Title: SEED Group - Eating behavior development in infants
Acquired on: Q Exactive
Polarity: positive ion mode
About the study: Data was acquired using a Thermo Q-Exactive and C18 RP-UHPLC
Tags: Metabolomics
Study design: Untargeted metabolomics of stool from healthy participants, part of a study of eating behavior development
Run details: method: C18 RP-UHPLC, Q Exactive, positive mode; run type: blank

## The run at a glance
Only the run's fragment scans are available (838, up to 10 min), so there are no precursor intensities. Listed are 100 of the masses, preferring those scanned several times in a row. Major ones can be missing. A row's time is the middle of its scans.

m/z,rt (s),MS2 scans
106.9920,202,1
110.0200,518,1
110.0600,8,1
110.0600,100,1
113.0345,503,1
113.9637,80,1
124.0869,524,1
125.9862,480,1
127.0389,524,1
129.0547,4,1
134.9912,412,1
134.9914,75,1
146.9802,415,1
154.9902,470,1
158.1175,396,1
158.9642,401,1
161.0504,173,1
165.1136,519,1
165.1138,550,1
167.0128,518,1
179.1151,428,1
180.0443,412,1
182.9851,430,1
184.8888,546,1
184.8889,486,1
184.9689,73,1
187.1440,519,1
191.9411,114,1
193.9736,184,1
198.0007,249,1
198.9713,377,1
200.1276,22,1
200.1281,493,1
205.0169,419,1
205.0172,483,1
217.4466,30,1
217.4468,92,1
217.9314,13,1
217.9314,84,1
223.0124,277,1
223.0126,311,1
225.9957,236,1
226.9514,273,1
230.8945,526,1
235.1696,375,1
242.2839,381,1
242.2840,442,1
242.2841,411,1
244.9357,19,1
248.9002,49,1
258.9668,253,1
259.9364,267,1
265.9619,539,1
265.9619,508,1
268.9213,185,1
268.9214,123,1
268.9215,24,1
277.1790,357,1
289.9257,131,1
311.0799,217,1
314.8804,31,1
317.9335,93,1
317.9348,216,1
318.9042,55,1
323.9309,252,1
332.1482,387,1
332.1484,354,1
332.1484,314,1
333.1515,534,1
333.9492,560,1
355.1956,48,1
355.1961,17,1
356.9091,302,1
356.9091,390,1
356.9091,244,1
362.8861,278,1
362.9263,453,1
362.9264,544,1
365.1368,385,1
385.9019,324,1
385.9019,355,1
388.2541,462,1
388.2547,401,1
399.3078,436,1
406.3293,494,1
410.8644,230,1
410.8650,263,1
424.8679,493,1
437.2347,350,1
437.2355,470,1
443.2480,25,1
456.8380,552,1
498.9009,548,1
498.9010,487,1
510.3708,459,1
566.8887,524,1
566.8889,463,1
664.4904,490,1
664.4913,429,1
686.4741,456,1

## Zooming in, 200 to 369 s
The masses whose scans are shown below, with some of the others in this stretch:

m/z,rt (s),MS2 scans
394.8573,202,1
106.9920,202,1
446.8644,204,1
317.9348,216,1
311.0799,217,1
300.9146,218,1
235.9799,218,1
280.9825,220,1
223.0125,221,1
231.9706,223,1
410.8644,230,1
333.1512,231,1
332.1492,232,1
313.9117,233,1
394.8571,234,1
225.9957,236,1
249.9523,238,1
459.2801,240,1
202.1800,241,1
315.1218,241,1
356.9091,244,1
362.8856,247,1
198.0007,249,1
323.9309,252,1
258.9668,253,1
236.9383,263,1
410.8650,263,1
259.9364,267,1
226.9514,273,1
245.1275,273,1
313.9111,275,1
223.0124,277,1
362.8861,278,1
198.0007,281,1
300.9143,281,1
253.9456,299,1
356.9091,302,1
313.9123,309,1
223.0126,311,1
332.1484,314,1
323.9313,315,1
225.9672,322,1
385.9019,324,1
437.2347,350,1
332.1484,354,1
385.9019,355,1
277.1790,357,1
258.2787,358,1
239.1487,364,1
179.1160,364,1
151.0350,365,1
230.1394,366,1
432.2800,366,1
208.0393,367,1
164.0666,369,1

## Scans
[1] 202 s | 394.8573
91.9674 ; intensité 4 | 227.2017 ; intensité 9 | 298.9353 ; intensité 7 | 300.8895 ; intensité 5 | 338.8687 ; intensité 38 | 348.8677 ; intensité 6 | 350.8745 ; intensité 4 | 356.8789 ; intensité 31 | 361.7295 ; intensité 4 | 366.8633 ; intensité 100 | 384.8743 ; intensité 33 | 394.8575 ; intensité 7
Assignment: Likely inorganic or metal-containing ion. (p = 0.80)

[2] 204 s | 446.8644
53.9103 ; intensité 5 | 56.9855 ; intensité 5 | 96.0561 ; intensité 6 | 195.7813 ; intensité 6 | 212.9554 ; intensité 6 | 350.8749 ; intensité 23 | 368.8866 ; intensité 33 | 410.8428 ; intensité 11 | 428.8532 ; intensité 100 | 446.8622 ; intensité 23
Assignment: Likely inorganic or metal-containing ion. (p = 0.80)

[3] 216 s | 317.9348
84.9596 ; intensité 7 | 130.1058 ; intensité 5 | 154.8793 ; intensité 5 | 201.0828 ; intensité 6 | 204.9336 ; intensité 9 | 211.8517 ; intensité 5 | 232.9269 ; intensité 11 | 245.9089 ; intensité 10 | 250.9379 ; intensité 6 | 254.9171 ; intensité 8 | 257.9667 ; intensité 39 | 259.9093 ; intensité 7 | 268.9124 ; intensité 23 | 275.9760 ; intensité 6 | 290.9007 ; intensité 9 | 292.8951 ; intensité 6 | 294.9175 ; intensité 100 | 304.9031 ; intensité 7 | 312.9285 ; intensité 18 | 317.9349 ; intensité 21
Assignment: Likely inorganic or metal-containing ion. (p = 0.80)

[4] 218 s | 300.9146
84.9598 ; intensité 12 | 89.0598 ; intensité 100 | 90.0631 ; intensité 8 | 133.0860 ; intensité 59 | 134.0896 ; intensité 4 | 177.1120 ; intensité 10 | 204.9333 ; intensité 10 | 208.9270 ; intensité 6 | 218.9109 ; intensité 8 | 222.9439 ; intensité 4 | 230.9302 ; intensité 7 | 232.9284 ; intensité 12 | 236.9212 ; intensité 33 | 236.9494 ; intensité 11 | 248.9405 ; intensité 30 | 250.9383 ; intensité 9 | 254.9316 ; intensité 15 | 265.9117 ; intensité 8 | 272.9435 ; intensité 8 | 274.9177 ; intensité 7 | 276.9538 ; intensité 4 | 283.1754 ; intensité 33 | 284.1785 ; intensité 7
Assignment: Likely inorganic or metal-containing ion. (p = 0.80)

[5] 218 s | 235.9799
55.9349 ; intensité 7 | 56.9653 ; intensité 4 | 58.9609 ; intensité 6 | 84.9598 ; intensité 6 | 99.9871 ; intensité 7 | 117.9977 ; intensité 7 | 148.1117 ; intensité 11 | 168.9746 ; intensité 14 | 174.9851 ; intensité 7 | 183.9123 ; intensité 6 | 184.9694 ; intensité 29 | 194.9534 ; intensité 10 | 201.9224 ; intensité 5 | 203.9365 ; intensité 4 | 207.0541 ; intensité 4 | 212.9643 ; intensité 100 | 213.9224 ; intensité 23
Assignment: Likely inorganic or metal-containing ion. (p = 0.80)

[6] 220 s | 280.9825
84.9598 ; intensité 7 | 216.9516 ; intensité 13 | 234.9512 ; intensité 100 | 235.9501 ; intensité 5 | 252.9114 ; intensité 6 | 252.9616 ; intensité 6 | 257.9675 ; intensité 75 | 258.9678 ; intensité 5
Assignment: Likely inorganic or metal-containing ion. (p = 0.80)

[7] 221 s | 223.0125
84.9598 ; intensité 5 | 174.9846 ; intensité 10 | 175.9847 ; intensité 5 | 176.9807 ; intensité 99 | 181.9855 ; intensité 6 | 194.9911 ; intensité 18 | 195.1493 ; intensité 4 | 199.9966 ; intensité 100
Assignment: Likely metal adduct ion. (p = 0.66)

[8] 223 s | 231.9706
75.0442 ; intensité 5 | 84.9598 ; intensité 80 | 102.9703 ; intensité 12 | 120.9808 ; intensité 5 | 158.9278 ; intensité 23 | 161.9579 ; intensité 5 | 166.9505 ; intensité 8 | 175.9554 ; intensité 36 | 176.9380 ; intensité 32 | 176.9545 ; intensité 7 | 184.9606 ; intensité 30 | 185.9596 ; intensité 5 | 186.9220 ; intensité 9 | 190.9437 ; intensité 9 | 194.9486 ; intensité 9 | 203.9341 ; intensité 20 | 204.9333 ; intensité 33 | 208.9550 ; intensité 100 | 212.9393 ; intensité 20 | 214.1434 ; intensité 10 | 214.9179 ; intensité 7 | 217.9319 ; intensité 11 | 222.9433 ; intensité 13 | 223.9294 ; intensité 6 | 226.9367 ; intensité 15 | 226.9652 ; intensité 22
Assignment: Likely inorganic or metal-containing ion. (p = 0.80)

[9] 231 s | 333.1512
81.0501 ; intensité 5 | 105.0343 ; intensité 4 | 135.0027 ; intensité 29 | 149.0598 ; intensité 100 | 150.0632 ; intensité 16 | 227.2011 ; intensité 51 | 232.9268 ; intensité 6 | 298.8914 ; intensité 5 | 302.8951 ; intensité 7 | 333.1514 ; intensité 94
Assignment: Tentatively Diethylene glycol dibenzoate, O=C(OCCOCCOC(=O)c1ccccc1)c1ccccc1 (C18H18O5, [M+NH4]+). What was isolated is the M+1 isotope of that ion. (p = 0.55)

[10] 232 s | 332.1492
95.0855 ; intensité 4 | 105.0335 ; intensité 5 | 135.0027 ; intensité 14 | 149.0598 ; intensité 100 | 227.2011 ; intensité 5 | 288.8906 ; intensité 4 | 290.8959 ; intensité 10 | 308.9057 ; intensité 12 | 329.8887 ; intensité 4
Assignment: Likely Diethylene glycol dibenzoate, O=C(OCCOCCOC(=O)c1ccccc1)c1ccccc1 or a close isomer (C18H18O5, [M+NH4]+). (p = 0.88). Class: Benzene and substituted derivatives.
Assigned peaks:
  149.0598 = C9H9O2+
  105.0335 = C7H5O+
  95.0855 = C7H11+
Chance of each structure for C18H18O5 [M+NH4]+:
  Diethylene glycol dibenzoate, O=C(OCCOCCOC(=O)c1ccccc1)c1ccccc1 (39%)
  not listed (61%)

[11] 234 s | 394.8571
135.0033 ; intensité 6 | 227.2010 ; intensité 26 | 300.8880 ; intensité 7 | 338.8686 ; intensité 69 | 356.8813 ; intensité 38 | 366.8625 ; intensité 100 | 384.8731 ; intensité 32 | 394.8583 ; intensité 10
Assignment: Likely inorganic or metal-containing ion. (p = 0.80)

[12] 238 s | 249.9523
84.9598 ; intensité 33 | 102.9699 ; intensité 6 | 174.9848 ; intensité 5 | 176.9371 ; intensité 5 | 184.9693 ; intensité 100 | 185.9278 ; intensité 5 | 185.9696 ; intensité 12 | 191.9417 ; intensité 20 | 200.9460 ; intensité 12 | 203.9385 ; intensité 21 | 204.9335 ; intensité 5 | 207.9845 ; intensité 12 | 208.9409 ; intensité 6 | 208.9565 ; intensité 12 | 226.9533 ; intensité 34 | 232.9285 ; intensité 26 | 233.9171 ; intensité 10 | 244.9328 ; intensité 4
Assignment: Likely inorganic or metal-containing ion. (p = 0.80)

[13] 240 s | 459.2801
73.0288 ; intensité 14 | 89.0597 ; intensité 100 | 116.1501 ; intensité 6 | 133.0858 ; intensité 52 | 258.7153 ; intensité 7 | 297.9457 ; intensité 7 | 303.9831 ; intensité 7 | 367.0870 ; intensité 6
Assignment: [M+H]+ of C20H42O11, probably decaethylene glycol, OCCOCCOCCOCCOCCOCCOCCOCCOCCOCCO. (p = 0.89). Class: Organooxygen compounds.
Assigned peaks:
  133.0858 = C6H13O3+
  89.0597 = C4H9O2+
  73.0288 = C3H5O2+
Chance of each structure for C20H42O11 [M+H]+:
  decaethylene glycol, OCCOCCOCCOCCOCCOCCOCCOCCOCCOCCO (89%)
  not listed (11%)

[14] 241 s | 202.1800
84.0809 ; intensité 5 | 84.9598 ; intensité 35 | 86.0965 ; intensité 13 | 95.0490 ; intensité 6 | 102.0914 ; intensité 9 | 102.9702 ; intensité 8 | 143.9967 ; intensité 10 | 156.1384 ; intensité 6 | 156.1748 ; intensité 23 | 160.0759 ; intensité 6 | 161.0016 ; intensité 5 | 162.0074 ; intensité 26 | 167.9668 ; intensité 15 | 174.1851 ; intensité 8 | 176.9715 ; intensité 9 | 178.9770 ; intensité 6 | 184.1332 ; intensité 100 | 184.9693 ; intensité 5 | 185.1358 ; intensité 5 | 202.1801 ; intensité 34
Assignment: Ion C11H24NO2+, likely [M+H]+ of C11H23NO2; structure open. Much of the strong signal is not assigned to this ion.

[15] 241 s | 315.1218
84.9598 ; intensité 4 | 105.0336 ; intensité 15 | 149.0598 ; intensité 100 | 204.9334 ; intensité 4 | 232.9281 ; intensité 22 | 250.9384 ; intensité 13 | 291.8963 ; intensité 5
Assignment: Best ion formula, uncertain: C18H19O5+. Another ion of the same compound would help confirm this. (p = 0.73).
Assigned peaks:
  149.0598 = C9H9O2+
  105.0336 = C7H5O+

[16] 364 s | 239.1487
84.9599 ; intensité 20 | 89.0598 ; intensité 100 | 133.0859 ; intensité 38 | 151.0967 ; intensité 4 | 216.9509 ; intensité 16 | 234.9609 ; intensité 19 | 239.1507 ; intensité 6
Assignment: [M+H]+ of C10H22O6, probably pentaethylene glycol, OCCOCCOCCOCCOCCO. (p = 0.87). Class: Organooxygen compounds.
Assigned peaks:
  239.1507 = C10H23O6+ (precursor)
  151.0967 = C6H15O4+
  133.0859 = C6H13O3+
  89.0598 = C4H9O2+
Chance of each structure for C10H22O6 [M+H]+:
  pentaethylene glycol, OCCOCCOCCOCCOCCO (87%)
  not listed (13%)

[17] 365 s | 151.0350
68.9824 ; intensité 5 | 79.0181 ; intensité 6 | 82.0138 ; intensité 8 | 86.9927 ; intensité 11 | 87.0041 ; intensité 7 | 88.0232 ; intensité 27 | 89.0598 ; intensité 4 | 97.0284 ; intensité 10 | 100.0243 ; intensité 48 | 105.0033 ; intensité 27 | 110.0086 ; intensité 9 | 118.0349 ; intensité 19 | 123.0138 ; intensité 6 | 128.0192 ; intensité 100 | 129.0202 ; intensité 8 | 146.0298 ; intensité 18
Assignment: Likely magnesium adduct ion: MgC5H7N2O2+. A better scan would help confirm this. (p = 0.77)

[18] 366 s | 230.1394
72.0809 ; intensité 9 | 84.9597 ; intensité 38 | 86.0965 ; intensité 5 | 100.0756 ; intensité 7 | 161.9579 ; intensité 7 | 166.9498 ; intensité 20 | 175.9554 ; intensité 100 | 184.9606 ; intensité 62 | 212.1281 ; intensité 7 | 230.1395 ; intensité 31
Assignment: Best ion formula, uncertain: C11H20NO4+. A better scan would help confirm this. Much of the strong signal is not assigned to this ion.

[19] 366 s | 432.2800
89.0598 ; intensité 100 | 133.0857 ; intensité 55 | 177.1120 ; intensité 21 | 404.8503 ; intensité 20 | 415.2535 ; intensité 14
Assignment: [M+NH4]+ of C18H38O10, probably Nonaethylene glycol, OCCOCCOCCOCCOCCOCCOCCOCCOCCO. (p = 0.86). Class: Organooxygen compounds.
Assigned peaks:
  415.2535 = C18H39O10+
  177.1120 = C8H17O4+
  133.0857 = C6H13O3+
  89.0598 = C4H9O2+
Chance of each structure for C18H38O10 [M+NH4]+:
  Nonaethylene glycol, OCCOCCOCCOCCOCCOCCOCCOCCOCCO (86%)
  not listed (14%)

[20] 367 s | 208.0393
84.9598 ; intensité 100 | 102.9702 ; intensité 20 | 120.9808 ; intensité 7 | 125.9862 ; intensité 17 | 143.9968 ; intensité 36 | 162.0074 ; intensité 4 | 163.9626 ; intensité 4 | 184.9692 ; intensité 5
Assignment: Likely calcium adduct ion: CaC7H10N3O2+. (p = 0.80)

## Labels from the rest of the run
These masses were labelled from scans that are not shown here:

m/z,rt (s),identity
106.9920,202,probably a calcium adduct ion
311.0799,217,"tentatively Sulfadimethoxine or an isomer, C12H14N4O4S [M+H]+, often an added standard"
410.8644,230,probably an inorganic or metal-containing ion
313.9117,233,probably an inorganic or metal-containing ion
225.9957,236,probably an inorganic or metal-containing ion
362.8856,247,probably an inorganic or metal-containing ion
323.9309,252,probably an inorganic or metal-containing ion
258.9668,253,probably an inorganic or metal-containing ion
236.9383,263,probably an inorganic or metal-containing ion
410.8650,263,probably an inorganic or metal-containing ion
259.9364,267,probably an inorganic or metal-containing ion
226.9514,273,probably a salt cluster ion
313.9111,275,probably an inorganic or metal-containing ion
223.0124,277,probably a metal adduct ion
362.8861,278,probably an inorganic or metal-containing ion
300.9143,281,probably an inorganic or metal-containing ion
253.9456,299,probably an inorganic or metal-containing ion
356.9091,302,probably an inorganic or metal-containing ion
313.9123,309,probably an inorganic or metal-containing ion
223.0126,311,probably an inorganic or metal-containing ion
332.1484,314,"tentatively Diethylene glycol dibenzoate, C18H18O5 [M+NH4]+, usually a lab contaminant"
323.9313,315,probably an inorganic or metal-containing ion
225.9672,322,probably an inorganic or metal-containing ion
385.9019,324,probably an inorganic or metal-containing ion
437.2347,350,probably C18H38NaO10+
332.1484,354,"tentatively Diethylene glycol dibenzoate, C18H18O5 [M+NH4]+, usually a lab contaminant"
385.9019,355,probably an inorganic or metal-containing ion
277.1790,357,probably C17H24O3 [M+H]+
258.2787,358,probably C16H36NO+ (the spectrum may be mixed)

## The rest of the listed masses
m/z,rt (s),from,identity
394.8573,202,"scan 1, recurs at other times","probably an inorganic or metal-containing ion (perhaps background, or a peak's tail)"
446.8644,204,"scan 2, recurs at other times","probably an inorganic or metal-containing ion (perhaps background, or a peak's tail)"
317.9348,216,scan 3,probably an inorganic or metal-containing ion
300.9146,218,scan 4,probably an inorganic or metal-containing ion
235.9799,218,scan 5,probably an inorganic or metal-containing ion
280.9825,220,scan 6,probably an inorganic or metal-containing ion
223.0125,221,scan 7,probably a metal adduct ion
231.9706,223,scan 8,probably an inorganic or metal-containing ion
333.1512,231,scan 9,perhaps an isotope peak of C18H22NO5+
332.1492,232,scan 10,"likely Diethylene glycol dibenzoate or an isomer, C18H18O5 [M+NH4]+, usually a lab contaminant"
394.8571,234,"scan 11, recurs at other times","probably an inorganic or metal-containing ion (perhaps background, or a peak's tail)"
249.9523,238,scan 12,probably an inorganic or metal-containing ion
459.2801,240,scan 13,"likely decaethylene glycol, C20H42O11 [M+H]+, usually a lab contaminant"
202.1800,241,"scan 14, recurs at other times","probably C11H23NO2 [M+H]+ (the spectrum may be mixed) (perhaps background, or a peak's tail)"
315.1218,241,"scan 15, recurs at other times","tentatively C18H19O5+ (perhaps background, or a peak's tail)"
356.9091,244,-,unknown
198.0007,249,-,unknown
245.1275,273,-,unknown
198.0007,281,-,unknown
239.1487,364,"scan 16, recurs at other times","likely pentaethylene glycol, C10H22O6 [M+H]+, usually a lab contaminant (perhaps background, or a peak's tail)"
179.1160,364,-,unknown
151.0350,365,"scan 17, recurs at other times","probably a magnesium adduct ion (perhaps background, or a peak's tail)"
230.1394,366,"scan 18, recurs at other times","tentatively C11H20NO4+ (the spectrum may be mixed) (perhaps background, or a peak's tail)"
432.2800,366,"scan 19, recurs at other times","likely Nonaethylene glycol, C18H38O10 [M+NH4]+, usually a lab contaminant (perhaps background, or a peak's tail)"
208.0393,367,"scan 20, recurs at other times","probably a calcium adduct ion (perhaps background, or a peak's tail)"
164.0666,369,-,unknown